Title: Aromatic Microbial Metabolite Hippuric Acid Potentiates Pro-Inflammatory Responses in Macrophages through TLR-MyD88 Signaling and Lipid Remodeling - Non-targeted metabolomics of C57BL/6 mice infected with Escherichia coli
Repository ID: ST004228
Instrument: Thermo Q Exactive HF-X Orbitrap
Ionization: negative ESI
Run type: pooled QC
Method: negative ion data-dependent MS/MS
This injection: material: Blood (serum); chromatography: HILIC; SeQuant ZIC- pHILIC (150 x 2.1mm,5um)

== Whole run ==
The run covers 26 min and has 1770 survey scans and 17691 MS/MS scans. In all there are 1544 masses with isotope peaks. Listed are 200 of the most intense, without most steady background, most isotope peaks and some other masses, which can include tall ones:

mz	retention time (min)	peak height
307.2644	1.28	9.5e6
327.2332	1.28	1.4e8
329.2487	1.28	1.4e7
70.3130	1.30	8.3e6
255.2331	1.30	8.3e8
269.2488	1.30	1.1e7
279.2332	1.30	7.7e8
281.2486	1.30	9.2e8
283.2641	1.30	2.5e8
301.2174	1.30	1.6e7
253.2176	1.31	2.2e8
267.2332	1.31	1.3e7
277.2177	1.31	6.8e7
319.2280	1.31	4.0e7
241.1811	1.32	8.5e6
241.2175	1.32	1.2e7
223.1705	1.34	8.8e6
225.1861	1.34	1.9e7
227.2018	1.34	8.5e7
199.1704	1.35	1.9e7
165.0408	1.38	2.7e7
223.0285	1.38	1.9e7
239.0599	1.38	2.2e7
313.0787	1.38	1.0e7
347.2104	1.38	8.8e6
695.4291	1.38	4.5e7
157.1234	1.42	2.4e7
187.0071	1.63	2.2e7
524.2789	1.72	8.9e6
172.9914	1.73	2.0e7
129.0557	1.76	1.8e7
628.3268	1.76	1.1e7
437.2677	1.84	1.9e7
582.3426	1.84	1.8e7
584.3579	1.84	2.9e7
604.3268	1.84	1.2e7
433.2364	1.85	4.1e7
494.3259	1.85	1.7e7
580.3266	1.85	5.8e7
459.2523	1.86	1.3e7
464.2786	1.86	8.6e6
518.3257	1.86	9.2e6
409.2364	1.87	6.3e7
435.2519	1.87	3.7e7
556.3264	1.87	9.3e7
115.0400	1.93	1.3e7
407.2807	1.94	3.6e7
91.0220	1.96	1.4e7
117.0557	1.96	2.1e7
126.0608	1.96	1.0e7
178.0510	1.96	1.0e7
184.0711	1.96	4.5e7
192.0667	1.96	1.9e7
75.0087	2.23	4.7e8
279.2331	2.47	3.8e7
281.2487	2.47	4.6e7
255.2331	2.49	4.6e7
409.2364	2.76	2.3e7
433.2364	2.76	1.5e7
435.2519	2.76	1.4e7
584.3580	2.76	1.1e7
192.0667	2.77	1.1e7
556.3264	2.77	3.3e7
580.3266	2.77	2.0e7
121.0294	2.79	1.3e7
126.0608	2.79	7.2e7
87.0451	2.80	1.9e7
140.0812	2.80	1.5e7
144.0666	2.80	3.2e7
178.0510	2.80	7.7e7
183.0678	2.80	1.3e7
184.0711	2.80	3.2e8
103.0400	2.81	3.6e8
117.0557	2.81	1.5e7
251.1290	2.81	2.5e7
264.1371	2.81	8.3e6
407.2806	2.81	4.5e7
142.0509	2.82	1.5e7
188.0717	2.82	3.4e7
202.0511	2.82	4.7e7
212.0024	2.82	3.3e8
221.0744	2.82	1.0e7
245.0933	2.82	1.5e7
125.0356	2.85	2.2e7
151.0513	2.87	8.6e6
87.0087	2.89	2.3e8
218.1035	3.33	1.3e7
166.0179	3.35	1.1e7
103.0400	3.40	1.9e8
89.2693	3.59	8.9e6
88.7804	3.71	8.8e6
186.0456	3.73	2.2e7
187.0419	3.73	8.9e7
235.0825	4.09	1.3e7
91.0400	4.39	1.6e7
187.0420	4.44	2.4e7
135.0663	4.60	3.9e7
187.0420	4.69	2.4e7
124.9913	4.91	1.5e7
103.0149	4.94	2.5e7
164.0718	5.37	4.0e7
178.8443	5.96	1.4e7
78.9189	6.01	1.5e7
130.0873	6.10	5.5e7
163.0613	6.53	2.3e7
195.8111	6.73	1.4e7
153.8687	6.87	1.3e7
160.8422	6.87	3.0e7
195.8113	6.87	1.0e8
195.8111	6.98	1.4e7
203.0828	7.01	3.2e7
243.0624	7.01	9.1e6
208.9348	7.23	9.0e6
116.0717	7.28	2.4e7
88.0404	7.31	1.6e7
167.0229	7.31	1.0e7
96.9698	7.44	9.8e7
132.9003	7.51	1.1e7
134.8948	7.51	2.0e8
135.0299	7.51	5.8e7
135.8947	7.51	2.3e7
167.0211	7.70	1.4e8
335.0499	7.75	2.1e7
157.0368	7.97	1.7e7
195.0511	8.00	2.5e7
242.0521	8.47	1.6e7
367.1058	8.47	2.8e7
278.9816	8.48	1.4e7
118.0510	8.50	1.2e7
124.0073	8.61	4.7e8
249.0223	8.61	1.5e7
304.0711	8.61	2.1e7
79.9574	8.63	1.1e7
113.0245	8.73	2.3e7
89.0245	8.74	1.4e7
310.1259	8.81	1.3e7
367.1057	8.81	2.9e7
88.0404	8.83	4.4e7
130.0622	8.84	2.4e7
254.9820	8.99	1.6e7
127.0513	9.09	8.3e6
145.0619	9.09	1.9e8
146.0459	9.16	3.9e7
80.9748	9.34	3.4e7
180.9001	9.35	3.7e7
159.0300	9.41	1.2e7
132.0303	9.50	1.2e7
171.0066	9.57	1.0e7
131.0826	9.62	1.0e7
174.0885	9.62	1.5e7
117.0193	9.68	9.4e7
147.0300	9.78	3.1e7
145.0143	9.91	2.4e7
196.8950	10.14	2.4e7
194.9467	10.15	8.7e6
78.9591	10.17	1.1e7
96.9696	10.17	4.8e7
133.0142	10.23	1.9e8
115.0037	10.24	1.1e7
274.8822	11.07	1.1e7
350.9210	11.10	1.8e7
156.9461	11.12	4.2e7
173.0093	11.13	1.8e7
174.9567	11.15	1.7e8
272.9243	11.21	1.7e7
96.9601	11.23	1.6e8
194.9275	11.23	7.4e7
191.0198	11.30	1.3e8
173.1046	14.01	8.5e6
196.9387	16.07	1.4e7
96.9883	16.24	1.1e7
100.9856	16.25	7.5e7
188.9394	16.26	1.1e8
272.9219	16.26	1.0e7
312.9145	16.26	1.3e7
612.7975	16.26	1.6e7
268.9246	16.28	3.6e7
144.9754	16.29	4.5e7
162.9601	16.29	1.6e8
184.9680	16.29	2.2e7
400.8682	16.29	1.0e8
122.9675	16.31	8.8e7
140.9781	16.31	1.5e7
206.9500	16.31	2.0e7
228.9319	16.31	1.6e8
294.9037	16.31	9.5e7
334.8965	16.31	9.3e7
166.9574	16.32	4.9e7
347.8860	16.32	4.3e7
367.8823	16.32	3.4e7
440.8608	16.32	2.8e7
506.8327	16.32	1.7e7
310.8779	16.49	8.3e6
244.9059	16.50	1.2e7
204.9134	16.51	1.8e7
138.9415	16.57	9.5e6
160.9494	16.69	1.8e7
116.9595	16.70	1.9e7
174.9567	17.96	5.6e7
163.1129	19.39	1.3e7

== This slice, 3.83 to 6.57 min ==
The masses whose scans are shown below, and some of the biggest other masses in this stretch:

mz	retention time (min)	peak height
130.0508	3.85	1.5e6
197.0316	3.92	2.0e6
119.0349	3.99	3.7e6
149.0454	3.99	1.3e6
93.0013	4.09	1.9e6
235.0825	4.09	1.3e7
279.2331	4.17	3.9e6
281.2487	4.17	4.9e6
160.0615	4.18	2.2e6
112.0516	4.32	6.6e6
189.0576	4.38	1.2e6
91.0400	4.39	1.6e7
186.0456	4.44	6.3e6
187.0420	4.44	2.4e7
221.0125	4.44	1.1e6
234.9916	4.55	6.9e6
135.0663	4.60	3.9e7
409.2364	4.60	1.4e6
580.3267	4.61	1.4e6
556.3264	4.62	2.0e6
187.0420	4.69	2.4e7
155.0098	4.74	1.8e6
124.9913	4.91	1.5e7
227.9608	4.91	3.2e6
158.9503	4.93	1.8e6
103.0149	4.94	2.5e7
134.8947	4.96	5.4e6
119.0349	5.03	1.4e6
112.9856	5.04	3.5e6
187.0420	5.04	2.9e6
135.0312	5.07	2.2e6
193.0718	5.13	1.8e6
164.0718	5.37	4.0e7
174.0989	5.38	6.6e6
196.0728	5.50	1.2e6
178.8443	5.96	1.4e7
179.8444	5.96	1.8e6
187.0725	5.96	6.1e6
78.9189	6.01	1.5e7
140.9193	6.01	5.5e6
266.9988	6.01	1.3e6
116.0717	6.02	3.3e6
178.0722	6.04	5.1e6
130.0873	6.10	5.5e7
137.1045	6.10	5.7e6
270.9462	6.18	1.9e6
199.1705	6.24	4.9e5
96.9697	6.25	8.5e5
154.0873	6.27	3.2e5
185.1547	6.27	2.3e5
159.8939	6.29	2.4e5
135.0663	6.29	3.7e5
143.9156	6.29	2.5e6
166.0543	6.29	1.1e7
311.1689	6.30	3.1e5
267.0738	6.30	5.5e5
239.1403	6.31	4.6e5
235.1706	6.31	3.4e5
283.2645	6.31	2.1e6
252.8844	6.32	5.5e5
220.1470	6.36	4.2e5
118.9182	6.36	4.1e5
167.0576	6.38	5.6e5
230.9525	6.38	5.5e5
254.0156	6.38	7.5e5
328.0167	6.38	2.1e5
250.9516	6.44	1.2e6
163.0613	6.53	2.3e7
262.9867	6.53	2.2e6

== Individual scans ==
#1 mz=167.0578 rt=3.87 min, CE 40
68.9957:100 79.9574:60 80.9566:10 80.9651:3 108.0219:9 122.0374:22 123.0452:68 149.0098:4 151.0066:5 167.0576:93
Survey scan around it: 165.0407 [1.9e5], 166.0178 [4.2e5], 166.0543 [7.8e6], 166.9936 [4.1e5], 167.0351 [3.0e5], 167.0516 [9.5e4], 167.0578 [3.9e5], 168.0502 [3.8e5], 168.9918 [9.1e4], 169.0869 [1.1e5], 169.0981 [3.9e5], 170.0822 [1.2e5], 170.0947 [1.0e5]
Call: Formula: undetermined. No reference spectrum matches. The spectrum may be mixed.

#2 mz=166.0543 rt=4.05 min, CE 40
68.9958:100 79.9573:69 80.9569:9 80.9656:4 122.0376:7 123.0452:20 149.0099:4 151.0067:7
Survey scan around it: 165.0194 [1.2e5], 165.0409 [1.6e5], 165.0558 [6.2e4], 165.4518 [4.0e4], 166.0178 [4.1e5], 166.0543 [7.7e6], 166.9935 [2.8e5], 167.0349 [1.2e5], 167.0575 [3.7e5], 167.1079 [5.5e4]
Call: Ion formula probably C5H12NO3S-. This scan alone may not settle the call. Much of the strong signal is not assigned to this ion.

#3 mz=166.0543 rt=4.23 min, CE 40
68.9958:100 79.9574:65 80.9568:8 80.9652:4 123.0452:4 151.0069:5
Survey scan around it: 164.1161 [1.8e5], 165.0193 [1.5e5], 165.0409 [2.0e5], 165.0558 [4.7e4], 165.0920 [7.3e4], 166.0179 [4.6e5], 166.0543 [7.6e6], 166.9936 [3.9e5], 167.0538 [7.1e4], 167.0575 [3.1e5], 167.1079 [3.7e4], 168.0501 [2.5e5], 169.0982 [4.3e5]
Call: Ion formula probably C5H12NO3S-. This scan alone may not settle the call. Much of the strong signal is not assigned to this ion.

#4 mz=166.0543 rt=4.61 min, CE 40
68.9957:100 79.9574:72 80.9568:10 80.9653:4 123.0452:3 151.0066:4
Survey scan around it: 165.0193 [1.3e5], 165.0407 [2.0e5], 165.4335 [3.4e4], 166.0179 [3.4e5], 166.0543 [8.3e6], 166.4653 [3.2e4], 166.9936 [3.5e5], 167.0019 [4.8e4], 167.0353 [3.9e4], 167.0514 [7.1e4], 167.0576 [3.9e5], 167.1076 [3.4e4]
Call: Likely inorganic or metal-containing ion. This scan alone may not settle the call. (p = 0.78)

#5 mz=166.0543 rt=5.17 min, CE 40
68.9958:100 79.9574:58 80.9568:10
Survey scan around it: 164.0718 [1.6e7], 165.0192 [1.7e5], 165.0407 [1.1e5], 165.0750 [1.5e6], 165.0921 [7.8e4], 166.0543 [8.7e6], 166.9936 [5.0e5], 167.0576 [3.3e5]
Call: Ion formula probably C5H12NO3S-. This scan alone may not settle the call. Much of the strong signal is not assigned to this ion.

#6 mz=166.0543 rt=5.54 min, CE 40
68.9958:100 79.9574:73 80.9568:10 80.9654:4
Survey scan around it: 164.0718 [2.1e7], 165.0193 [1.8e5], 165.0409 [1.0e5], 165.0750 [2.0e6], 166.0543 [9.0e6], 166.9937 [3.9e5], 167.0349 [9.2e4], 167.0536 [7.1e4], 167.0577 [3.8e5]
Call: Ion formula probably C5H12NO3S-. This scan alone may not settle the call. Much of the strong signal is not assigned to this ion.

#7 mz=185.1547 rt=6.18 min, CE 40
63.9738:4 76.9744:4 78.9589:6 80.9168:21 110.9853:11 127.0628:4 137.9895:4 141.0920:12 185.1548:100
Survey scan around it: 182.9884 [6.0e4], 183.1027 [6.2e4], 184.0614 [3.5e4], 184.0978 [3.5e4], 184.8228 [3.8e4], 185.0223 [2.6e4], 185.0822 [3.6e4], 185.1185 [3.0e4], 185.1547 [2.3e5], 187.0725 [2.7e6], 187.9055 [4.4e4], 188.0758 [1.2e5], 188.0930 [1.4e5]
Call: Ion C11H21O2-, likely [M-H]- of C11H22O2; structure open.

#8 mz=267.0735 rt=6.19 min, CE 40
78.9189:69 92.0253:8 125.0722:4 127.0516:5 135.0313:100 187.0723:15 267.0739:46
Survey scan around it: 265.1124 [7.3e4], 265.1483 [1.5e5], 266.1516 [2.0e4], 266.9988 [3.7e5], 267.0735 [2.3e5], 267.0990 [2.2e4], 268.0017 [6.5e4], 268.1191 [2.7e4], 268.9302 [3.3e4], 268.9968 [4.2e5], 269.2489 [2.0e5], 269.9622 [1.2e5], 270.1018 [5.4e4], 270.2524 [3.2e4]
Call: Ion formula probably C10H11N4O5-. (p = 0.88) The spectrum may be mixed.
Peaks:
  267.0739: C10H11N4O5- (precursor)
  135.0313: C5H3N4O-
  127.0516: C5H7N2O2-
  92.0253: C4H2N3-

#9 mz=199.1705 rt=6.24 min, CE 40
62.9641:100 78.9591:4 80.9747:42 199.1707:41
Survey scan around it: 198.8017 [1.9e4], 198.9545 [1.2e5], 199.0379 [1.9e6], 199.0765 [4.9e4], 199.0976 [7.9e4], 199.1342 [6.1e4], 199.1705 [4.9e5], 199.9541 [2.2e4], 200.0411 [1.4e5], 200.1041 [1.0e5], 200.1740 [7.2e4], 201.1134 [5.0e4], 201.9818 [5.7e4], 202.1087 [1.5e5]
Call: Ion C12H23O2-, likely [M-H]- of C12H24O2; structure open. The spectrum may be mixed.

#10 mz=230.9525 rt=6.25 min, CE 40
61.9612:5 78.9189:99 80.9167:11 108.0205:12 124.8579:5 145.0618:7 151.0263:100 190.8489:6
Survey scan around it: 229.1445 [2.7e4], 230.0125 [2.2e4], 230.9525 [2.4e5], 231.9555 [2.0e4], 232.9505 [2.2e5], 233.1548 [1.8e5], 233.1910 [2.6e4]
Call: Ion formula C5H4BrN4O2-; adduct and structure open. (p = 0.99).
Peaks:
  151.0263: C5H3N4O2- (loss of HBr)
  108.0205: C4H2N3O-
  78.9189: Br-

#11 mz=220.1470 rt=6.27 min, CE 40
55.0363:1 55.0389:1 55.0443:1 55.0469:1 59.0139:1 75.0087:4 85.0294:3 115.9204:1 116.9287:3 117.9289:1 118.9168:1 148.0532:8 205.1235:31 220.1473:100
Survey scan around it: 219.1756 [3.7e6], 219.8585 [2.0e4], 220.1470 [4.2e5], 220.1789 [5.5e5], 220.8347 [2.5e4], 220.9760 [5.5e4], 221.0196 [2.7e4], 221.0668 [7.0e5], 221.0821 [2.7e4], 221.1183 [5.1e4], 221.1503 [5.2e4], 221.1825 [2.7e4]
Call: Candidate ion formulas, none certain: C10H23NO2P-, score 0.09. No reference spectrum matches. The spectrum may be mixed.

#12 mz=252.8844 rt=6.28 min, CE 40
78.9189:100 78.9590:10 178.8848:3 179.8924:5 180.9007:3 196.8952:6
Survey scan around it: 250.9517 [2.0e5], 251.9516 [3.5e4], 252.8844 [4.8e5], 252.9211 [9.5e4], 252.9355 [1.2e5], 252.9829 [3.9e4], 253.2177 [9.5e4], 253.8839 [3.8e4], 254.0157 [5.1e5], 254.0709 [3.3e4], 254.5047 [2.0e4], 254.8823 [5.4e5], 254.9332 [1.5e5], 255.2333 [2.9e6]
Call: Likely inorganic or metal-containing ion. (p = 0.80)

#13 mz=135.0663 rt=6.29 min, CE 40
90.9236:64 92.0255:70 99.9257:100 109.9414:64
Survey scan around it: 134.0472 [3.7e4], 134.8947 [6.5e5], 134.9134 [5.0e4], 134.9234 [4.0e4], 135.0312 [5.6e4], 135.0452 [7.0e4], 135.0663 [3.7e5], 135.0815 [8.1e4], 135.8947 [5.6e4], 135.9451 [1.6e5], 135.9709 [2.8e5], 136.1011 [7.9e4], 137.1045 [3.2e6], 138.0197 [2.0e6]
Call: Ion formula probably C5H11O4-. The spectrum may be mixed.

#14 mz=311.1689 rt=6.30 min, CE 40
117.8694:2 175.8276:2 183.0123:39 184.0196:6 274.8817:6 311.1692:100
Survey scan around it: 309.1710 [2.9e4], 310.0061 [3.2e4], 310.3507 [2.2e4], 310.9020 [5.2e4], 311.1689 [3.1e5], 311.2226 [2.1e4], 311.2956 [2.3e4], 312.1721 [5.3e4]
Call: Ion formula probably C17H27O3S-. (p = 0.64).
Ranked candidates for C17H28O3S [M-H]-:
  4-undecan-3-ylbenzenesulfonic acid, CCCCCCCCC(CC)c1ccc(S(=O)(=O)O)cc1 28%
  4-undecylbenzenesulfonic acid, CCCCCCCCCCCc1ccc(S(=O)(=O)O)cc1 6%
  C11-LAS, CCCCCCC(CCCC)c1ccc(S(=O)(=O)O)cc1 5%
  something else 61%
Peaks:
  311.1692: C17H27O3S- (precursor)
  184.0196: C8H8O3S-•
  183.0123: C8H7O3S-

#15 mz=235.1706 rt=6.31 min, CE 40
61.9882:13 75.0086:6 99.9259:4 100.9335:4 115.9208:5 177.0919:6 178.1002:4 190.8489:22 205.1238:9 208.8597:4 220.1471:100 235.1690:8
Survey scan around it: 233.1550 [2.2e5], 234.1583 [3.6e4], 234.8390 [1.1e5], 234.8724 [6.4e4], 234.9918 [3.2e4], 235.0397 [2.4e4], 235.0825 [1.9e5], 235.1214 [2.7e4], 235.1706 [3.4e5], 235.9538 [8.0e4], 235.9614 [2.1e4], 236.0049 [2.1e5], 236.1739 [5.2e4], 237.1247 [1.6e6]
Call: Ion formula probably C15H23O2-. This spectrum alone may not be enough to confirm it. (p = 0.80) The spectrum may be mixed.
Peaks:
  235.1690: C15H23O2- (precursor)
  220.1471: C14H20O2-•
  205.1238: C13H17O2- (loss of C2H6)
  177.0919: C11H13O2- (loss of C4H10)

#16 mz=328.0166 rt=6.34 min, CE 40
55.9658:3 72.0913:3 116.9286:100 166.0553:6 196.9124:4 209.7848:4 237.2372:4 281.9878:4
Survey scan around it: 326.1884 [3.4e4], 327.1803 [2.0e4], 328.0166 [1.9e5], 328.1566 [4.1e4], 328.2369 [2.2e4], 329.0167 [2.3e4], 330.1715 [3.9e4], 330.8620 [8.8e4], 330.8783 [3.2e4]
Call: Likely inorganic or metal-containing ion. (p = 0.65)

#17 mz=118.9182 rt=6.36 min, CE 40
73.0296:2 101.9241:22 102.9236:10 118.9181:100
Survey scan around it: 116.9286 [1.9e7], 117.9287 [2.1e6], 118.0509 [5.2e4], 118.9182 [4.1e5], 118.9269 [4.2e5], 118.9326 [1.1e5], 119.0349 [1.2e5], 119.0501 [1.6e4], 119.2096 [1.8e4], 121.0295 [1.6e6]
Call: Likely inorganic or metal-containing ion. (p = 0.80) The spectrum may be mixed.

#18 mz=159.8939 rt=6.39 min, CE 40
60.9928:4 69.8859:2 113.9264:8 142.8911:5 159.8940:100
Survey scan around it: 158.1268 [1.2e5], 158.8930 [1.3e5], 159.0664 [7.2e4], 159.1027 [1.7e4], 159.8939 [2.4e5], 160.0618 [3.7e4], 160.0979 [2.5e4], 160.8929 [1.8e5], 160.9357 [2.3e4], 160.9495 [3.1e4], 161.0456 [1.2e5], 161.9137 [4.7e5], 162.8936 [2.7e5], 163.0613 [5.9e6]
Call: Likely inorganic or metal-containing ion. (p = 0.65)

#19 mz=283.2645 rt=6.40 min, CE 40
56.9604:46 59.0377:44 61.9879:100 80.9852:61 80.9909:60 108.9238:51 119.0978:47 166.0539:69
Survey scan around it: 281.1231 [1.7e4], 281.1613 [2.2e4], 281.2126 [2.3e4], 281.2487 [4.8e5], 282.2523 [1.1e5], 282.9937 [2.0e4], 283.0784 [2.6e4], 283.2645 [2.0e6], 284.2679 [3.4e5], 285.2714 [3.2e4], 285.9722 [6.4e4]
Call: Ion formula probably C18H35O2-. Much of the strong signal is not assigned to this ion.

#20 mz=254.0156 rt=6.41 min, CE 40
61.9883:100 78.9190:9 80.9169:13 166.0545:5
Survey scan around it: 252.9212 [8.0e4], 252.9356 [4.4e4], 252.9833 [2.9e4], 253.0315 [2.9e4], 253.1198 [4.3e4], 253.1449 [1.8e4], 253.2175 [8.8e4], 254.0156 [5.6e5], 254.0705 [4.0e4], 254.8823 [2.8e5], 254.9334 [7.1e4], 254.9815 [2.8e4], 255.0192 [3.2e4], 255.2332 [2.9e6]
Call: Candidate ion formulas, none certain: C7H12NO5S2-, score 0.11. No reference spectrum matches.

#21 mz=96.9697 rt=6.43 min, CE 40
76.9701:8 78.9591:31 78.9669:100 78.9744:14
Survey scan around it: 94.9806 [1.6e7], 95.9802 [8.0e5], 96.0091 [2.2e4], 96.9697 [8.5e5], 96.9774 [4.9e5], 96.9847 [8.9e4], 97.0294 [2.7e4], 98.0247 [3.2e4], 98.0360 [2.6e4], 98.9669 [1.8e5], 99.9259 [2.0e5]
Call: Likely inorganic or metal-containing ion. (p = 0.80)

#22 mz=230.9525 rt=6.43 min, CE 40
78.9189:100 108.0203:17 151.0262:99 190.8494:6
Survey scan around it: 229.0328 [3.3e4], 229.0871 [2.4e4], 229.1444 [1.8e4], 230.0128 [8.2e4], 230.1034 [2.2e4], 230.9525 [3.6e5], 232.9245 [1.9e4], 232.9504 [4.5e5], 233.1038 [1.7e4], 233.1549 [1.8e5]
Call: Ion formula C5H4BrN4O2-; adduct and structure open. (p = 0.99).
Peaks:
  151.0262: C5H3N4O2- (loss of HBr)
  108.0203: C4H2N3O-
  78.9189: Br-

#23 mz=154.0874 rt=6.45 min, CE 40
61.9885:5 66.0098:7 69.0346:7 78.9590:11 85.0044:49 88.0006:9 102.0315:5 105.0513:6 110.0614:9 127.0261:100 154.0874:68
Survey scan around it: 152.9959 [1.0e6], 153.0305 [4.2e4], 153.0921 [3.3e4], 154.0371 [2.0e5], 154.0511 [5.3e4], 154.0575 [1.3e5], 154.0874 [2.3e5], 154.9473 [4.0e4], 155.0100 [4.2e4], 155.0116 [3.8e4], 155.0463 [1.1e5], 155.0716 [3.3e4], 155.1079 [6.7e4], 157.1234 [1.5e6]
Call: Formula: undetermined. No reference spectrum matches. The spectrum may be mixed.

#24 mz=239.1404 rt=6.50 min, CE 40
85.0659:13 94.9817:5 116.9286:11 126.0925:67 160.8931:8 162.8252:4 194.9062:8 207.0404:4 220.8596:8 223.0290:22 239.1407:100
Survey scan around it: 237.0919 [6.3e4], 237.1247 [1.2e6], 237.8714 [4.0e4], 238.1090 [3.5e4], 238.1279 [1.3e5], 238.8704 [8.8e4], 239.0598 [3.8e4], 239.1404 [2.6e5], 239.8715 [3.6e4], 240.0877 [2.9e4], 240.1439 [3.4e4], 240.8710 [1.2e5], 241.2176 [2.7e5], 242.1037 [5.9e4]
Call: Ion formula probably C12H19N2O3-. (p = 0.62).
Peaks:
  239.1407: C12H19N2O3- (precursor)
  126.0925: C7H12NO-
  85.0659: C5H9O-

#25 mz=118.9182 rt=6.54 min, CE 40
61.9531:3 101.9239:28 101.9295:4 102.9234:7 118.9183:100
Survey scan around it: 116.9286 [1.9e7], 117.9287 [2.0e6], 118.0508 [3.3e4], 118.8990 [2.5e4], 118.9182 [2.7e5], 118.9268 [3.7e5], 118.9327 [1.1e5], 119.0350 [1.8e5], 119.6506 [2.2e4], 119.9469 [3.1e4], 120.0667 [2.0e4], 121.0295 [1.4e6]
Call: Likely inorganic or metal-containing ion. (p = 0.80) The spectrum may be mixed.

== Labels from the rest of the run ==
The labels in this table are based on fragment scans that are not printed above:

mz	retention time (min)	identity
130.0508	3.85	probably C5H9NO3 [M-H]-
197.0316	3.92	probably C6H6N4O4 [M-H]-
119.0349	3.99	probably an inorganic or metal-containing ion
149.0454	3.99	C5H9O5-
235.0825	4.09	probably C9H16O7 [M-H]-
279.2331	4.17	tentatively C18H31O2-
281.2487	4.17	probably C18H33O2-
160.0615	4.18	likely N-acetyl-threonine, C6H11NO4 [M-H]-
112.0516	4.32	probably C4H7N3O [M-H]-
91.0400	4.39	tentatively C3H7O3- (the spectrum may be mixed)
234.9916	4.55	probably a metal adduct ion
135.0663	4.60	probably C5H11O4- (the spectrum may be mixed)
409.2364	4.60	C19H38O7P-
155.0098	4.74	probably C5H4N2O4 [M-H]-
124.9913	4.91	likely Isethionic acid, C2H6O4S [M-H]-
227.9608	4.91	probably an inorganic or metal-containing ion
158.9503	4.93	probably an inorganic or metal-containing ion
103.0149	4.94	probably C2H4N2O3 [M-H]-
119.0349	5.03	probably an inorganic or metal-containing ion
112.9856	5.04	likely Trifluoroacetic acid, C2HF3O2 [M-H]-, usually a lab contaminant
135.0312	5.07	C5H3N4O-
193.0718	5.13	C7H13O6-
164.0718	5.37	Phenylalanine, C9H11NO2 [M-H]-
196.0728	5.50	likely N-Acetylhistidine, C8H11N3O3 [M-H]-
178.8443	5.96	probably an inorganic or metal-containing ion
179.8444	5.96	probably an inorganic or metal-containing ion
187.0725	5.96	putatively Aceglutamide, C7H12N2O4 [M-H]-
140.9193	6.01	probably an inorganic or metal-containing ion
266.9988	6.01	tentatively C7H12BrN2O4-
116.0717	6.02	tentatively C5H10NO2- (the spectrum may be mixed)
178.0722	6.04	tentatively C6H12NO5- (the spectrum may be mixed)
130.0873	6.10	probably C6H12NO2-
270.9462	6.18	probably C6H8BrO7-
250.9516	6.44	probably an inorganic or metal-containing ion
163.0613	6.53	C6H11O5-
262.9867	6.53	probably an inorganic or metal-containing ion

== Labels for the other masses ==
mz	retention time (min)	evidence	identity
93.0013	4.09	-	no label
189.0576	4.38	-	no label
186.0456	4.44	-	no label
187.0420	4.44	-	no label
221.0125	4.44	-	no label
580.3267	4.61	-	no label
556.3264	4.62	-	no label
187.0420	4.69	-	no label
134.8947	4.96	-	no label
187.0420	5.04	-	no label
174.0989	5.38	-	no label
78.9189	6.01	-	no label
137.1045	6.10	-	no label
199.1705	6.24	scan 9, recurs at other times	probably C12H24O2 [M-H]- (the spectrum may be mixed) (perhaps background, or a peak's tail)
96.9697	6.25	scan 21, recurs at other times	probably an inorganic or metal-containing ion (perhaps background, or a peak's tail)
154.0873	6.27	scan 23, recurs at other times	no label (perhaps background, or a peak's tail)
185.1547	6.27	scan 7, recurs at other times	probably C11H22O2 [M-H]- (perhaps background, or a peak's tail)
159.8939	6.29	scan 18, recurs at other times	probably an inorganic or metal-containing ion (perhaps background, or a peak's tail)
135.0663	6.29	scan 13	tentatively C5H11O4- (the spectrum may be mixed)
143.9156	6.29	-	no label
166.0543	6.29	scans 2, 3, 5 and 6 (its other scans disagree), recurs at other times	tentatively C5H12NO3S- (the spectrum may be mixed) (perhaps background, or a peak's tail)
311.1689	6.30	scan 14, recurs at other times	tentatively C17H27O3S- (perhaps background, or a peak's tail)
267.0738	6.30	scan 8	tentatively C10H11N4O5- (the spectrum may be mixed)
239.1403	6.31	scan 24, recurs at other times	tentatively C12H19N2O3- (perhaps background, or a peak's tail)
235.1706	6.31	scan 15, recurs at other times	tentatively C15H23O2- (the spectrum may be mixed) (perhaps background, or a peak's tail)
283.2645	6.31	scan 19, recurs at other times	tentatively C18H35O2- (the spectrum may be mixed) (perhaps background, or a peak's tail)
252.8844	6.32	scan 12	probably an inorganic or metal-containing ion
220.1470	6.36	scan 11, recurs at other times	no label (perhaps background, or a peak's tail)
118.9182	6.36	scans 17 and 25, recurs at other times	probably an inorganic or metal-containing ion (perhaps background, or a peak's tail)
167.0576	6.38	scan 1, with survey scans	probably an isotope peak of 166.0543
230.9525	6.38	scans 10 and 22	C5H4BrN4O2-
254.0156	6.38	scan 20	no label
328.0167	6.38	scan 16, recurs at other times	probably an inorganic or metal-containing ion (perhaps background, or a peak's tail)